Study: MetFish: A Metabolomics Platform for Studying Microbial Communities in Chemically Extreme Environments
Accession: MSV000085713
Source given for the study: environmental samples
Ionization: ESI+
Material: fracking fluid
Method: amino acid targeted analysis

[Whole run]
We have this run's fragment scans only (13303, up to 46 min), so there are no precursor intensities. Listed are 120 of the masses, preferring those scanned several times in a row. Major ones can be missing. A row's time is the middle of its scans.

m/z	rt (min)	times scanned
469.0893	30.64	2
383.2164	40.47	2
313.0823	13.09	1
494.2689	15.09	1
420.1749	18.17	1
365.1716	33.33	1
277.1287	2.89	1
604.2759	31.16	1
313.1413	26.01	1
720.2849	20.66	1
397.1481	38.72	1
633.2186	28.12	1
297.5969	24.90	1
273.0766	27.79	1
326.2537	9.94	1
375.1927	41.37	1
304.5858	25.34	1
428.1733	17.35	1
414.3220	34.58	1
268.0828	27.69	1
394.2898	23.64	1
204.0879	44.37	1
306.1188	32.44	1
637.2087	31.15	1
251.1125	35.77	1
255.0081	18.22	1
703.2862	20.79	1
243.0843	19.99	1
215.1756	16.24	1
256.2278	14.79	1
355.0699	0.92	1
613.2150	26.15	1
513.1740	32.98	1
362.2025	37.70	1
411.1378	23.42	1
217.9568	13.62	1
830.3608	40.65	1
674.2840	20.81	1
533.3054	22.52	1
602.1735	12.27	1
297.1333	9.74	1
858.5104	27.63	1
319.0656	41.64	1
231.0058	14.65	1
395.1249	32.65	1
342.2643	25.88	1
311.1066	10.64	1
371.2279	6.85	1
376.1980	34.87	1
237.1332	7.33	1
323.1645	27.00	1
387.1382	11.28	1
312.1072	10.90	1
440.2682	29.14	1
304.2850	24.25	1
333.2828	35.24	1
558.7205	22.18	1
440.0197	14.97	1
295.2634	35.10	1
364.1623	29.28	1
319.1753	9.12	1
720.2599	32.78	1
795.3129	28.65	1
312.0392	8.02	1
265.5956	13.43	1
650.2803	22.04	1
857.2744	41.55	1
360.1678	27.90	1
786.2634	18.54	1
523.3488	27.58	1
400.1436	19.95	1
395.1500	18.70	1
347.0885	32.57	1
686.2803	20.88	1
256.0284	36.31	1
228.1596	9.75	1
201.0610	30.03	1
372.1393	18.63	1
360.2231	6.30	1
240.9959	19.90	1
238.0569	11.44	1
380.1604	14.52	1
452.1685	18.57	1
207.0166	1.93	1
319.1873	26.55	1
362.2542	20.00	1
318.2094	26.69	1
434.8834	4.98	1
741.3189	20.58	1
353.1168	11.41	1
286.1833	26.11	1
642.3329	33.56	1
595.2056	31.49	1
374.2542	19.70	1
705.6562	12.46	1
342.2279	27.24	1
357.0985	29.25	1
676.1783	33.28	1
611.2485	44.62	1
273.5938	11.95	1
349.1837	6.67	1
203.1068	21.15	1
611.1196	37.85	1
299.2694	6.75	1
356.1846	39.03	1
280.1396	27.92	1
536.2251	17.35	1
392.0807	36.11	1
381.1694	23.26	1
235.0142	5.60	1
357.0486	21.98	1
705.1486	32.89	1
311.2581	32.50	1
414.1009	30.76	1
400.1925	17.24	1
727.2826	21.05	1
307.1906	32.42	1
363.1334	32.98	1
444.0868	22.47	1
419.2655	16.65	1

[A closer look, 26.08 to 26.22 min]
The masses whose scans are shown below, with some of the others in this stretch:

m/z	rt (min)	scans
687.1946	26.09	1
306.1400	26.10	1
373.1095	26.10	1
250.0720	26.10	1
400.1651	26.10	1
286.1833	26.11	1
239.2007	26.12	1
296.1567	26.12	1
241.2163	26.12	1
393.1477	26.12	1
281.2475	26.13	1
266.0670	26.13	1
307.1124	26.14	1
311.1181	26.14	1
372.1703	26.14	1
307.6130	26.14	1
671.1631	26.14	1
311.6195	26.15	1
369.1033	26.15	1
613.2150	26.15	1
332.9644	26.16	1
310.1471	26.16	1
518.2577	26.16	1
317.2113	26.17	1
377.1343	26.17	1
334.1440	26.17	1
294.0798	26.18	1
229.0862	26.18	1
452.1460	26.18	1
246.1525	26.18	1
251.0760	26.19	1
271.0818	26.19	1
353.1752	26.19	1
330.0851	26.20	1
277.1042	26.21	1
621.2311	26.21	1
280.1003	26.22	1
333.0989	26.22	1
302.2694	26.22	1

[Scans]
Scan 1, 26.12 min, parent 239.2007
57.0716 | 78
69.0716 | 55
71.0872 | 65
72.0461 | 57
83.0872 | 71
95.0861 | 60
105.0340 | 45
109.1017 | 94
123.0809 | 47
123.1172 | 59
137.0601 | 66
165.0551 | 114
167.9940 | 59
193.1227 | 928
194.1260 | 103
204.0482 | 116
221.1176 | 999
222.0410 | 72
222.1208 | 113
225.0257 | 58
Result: Fragments: 123.1172 C9H15+, 109.1017 C8H13+, 95.0861 C7H11+. C15H27O2+; most likely C15H26O2 as [M+H]+. No structure assigned. Much of the strong signal is not assigned to this ion.

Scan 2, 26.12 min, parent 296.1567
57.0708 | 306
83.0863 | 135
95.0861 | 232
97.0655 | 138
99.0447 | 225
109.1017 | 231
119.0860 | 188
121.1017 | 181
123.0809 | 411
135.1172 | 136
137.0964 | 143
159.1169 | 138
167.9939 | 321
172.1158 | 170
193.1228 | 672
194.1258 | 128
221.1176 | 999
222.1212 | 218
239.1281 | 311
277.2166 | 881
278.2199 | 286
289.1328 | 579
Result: By mass alone: 123.0809 C8H11O+, 109.1017 C8H13+, 99.0447 C5H7O2+, 95.0861 C7H11+, 57.0708 C4H9+. Formula: undetermined. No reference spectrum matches.

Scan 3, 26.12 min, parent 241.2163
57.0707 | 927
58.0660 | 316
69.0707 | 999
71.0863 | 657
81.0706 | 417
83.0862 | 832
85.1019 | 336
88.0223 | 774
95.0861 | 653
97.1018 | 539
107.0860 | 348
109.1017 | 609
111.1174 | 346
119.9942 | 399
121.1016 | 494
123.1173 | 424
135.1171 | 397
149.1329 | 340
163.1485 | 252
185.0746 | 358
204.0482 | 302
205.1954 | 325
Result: Fragment formulas: 109.1017 C8H13+, 95.0861 C7H11+, 83.0862 C6H11+, 71.0863 C5H11+, 69.0707 C5H9+, 57.0707 C4H9+. Ion formula C15H29O2+; adduct and structure open.

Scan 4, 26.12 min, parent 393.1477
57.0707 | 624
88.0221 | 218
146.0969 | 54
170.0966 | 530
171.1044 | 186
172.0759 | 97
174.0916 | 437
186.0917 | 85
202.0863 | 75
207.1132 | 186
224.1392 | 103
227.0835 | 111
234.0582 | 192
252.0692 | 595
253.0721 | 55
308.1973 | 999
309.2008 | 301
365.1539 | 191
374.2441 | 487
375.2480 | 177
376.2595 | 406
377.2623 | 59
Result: Neutral losses: CO to 365.1539. By mass alone: 146.0969 C10H12N+, 57.0707 C4H9+. Formula: undetermined. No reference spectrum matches.

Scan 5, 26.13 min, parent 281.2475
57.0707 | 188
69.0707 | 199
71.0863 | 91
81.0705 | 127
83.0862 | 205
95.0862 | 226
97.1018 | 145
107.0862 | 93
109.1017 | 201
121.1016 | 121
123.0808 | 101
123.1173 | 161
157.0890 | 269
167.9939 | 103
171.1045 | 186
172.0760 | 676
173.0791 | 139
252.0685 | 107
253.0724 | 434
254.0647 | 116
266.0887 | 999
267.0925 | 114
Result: Ion formula C18H33O2+; adduct and structure open. A better scan would help confirm this.

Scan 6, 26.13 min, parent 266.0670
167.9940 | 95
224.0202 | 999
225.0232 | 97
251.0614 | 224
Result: Neutral losses: C3H6 to 224.0202. Formula candidates: C12H12NO6+, score 0.66; C13H16NOS2+, score 0.23. Top candidate: [M+H]+ of C12H11NO6. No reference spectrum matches.

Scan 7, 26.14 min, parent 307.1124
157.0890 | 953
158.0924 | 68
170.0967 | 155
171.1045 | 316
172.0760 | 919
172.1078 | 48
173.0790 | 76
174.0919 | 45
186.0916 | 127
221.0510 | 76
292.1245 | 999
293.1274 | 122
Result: Fragments: 186.0916 C12H12NO+, 172.0760 C11H10NO+. Best ion formula, uncertain: C15H19N2O3S+.

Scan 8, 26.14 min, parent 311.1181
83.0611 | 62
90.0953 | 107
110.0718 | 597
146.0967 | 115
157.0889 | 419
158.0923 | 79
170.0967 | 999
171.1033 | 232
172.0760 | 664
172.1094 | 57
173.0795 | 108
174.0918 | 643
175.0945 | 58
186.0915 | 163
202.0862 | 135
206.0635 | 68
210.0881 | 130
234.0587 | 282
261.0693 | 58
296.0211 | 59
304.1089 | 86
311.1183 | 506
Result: Best ion formula, uncertain: C13H19N4O3S+. Another ion of the same compound would help confirm this.

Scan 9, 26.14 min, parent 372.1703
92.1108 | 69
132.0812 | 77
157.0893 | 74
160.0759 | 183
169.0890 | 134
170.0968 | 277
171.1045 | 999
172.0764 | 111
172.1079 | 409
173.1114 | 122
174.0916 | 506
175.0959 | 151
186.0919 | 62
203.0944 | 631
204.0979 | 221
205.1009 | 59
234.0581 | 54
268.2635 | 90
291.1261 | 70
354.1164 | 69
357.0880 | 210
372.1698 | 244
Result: By mass alone: 132.0812 C9H10N+. Formula: undetermined. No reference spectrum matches.

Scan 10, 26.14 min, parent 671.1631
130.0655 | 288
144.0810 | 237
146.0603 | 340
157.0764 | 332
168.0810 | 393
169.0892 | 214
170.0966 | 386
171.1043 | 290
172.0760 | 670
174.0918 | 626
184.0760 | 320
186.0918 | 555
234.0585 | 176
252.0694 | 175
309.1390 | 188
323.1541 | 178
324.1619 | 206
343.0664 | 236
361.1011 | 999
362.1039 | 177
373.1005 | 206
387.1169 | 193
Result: By mass alone: 157.0764 C10H9N2+, 144.0810 C10H10N+, 130.0655 C9H8N+. Commonly read as 130.0655 (indole methylene), though other structures fit. Formula: undetermined. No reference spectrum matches.

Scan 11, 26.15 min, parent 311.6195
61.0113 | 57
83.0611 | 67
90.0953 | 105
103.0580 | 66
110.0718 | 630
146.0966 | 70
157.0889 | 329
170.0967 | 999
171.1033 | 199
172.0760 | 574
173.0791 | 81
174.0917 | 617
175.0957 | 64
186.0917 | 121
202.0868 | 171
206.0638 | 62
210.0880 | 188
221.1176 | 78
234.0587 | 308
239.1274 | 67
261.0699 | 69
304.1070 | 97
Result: By mass alone: 110.0718 C5H8N3+, 83.0611 C4H7N2+. Commonly read as 110.0718 (histidine immonium), though other structures fit. Formula: undetermined. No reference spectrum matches.

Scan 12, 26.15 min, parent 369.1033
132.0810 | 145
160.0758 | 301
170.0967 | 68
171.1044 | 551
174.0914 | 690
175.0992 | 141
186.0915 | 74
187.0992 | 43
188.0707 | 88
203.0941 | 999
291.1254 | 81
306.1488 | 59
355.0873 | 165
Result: By mass alone: 132.0810 C9H10N+. Formula: undetermined. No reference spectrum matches.

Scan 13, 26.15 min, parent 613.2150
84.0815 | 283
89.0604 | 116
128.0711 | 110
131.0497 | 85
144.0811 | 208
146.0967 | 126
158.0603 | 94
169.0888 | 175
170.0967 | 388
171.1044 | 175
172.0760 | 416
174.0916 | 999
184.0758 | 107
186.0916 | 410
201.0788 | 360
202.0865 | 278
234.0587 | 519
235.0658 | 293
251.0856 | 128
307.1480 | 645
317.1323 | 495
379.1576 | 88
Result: Assigned product ions: 307.1480 C16H23N2O2S+, 234.0587 C12H12NO2S+. [M+H]+ of C30H36N4O6S2; best candidate, uncertain: CN(C)c1cccc2c(S(=O)(=O)NCCCCC(NS(=O)(=O)c3cccc4c(N(C)C)cccc34)C(=O)O)cccc12.
Possible structures for C30H36N4O6S2 [M+H]+ (probability): CN(C)c1cccc2c(S(=O)(=O)NCCCCC(NS(=O)(=O)c3cccc4c(N(C)C)cccc34)C(=O)O)cccc12, p=0.54; other, p=0.46

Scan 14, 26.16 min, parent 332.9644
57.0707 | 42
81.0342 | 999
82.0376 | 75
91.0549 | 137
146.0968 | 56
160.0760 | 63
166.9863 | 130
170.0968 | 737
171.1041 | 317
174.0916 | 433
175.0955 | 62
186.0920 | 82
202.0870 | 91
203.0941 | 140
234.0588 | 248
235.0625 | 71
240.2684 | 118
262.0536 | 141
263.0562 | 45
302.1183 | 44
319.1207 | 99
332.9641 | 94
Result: By mass alone: 91.0549 C7H7+, 81.0342 C5H5O+. Formula: undetermined. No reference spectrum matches.

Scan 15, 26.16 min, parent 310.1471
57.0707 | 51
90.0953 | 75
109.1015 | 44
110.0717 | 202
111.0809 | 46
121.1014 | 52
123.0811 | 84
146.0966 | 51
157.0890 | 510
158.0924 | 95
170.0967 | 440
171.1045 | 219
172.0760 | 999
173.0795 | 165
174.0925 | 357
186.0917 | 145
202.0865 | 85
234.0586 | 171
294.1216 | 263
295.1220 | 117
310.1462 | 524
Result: By mass alone: 146.0966 C10H12N+, 123.0811 C8H11O+, 121.1014 C9H13+, 110.0717 C5H8N3+, 57.0707 C4H9+. Commonly read as 110.0717 (histidine immonium), though other structures fit. Formula candidates: C16H24NO3S+, score 0.48. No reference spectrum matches.

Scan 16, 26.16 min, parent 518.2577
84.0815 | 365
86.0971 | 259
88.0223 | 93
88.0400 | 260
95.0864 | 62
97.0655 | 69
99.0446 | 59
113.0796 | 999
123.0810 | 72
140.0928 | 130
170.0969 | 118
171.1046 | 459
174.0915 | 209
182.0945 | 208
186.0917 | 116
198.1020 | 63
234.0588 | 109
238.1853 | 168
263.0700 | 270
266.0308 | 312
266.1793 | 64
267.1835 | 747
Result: By mass alone: 123.0810 C8H11O+, 97.0655 C6H9O+, 88.0400 C3H6NO2+, 86.0971 C5H12N+, 84.0815 C5H10N+. Commonly read as 86.0971 (leucine or isoleucine immonium), 84.0815 (lysine or pipecolate immonium), though other structures fit. Formula: undetermined. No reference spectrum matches.

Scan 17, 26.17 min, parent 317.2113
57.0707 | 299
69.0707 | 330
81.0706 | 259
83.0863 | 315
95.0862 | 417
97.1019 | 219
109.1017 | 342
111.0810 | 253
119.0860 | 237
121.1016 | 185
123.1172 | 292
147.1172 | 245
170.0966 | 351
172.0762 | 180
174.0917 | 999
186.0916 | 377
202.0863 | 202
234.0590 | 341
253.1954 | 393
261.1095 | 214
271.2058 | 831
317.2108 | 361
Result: Neutral losses: CH2O2 to 271.2058, CH2O2 + H2O to 253.1954. Assigned product ions: 253.1954 C19H25+, 109.1017 C8H13+, 95.0862 C7H11+. Ion formula C20H29O3+; adduct and structure open.

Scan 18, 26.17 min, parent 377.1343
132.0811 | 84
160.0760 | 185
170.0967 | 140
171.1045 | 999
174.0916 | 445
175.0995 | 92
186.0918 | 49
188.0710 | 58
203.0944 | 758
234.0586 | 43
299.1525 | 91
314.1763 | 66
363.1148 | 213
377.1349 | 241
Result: By mass alone: 132.0811 C9H10N+. Formula candidates: C18H21N2O7+, score 0.48. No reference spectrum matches.

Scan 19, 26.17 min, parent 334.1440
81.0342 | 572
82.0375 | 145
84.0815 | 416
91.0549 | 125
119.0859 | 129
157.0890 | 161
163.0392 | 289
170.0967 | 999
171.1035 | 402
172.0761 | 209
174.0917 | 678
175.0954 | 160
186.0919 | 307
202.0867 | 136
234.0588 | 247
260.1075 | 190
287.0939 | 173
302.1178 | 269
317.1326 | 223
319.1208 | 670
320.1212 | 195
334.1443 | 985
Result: Neutral losses: CH4O to 302.1178. Fragment formulas: 186.0919 C12H12NO+, 163.0392 C9H7O3+, 84.0815 C5H10N+, 81.0342 C5H5O+. Best ion formula, uncertain: C21H20NO3+.

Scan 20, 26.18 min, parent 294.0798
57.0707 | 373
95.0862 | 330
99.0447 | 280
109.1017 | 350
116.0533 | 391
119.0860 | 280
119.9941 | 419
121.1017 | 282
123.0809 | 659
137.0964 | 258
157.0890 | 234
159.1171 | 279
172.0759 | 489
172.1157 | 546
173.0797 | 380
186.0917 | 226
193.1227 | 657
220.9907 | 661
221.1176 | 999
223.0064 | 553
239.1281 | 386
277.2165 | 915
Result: By mass alone: 123.0809 C8H11O+, 121.1017 C9H13+, 109.1017 C8H13+, 95.0862 C7H11+, 57.0707 C4H9+. Formula: undetermined. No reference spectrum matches.

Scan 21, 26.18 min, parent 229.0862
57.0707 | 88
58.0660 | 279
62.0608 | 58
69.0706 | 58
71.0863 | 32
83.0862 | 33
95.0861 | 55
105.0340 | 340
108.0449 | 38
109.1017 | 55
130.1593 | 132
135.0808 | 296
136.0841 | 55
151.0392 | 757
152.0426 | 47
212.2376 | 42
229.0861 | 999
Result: Neutral losses: C6H6 to 151.0392. Assigned ions: 151.0392 C8H7O3+, 105.0340 C7H5O+. [M+H]+ of C14H12O3; a weak lead is oxybenzone, COc1ccc(C(=O)c2ccccc2)c(O)c1 or something close to it.
Possible structures for C14H12O3 [M+H]+ (probability): oxybenzone, COc1ccc(C(=O)c2ccccc2)c(O)c1, p=0.32; other, p=0.68

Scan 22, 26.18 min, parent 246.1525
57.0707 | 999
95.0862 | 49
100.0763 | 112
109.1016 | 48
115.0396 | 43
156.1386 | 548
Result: Assigned product ions: 156.1386 C9H18NO+, 57.0707 C4H9+. Best ion formula, uncertain: C12H24NO2S+.

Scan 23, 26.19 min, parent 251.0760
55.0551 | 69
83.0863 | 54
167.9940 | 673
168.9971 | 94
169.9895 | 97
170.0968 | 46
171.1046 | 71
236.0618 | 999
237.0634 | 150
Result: By mass alone: 83.0863 C6H11+, 55.0551 C4H7+. Formula: undetermined. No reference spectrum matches.

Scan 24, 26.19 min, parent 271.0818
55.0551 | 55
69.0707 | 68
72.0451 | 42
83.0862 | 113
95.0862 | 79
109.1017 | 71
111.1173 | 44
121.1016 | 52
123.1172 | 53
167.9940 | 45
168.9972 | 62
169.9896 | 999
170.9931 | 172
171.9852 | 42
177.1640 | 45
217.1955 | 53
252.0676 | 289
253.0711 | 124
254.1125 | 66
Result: Best ion formula, uncertain: C12H15O7+. The call may need more than this one scan. Much of the strong signal is not assigned to this ion.

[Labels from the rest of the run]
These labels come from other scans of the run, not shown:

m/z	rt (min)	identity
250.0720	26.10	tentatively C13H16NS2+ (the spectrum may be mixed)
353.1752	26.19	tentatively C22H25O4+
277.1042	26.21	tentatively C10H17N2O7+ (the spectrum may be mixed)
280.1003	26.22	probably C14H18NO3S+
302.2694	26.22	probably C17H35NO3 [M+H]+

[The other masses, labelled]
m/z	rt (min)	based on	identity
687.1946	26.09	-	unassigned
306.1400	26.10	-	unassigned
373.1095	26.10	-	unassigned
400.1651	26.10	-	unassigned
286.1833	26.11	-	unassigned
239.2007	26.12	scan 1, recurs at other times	probably C15H26O2 [M+H]+ (the spectrum may be mixed) (perhaps background, or a peak's tail)
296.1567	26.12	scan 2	unassigned
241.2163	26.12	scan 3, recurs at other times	C15H29O2+ (perhaps background, or a peak's tail)
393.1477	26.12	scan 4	unassigned
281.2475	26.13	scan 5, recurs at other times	probably C18H33O2+ (perhaps background, or a peak's tail)
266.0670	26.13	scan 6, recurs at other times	unassigned (perhaps background, or a peak's tail)
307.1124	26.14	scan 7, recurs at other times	tentatively C15H19N2O3S+ (perhaps background, or a peak's tail)
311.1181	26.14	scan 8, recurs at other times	tentatively C13H19N4O3S+ (perhaps background, or a peak's tail)
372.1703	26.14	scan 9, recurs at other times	unassigned (perhaps background, or a peak's tail)
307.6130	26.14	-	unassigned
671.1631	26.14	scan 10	unassigned
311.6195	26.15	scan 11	unassigned
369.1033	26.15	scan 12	unassigned
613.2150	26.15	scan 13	tentatively CN(C)c1cccc2c(S(=O)(=O)NCCCCC(NS(=O)(=O)c3cccc4c(N(C)C)cccc34)C(=O)O)cccc12, C30H36N4O6S2 [M+H]+
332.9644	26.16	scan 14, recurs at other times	unassigned (perhaps background, or a peak's tail)
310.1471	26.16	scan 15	unassigned
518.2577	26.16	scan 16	unassigned
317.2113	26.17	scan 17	C20H29O3+
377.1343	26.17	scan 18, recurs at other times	unassigned (perhaps background, or a peak's tail)
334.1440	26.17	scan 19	tentatively C21H20NO3+
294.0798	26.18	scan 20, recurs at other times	unassigned (perhaps background, or a peak's tail)
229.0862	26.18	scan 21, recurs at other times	tentatively oxybenzone or an isomer, C14H12O3 [M+H]+ (perhaps background, or a peak's tail)
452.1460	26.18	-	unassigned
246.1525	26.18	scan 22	tentatively C12H24NO2S+
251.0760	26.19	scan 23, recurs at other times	unassigned (perhaps background, or a peak's tail)
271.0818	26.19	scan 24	tentatively C12H15O7+ (the spectrum may be mixed)
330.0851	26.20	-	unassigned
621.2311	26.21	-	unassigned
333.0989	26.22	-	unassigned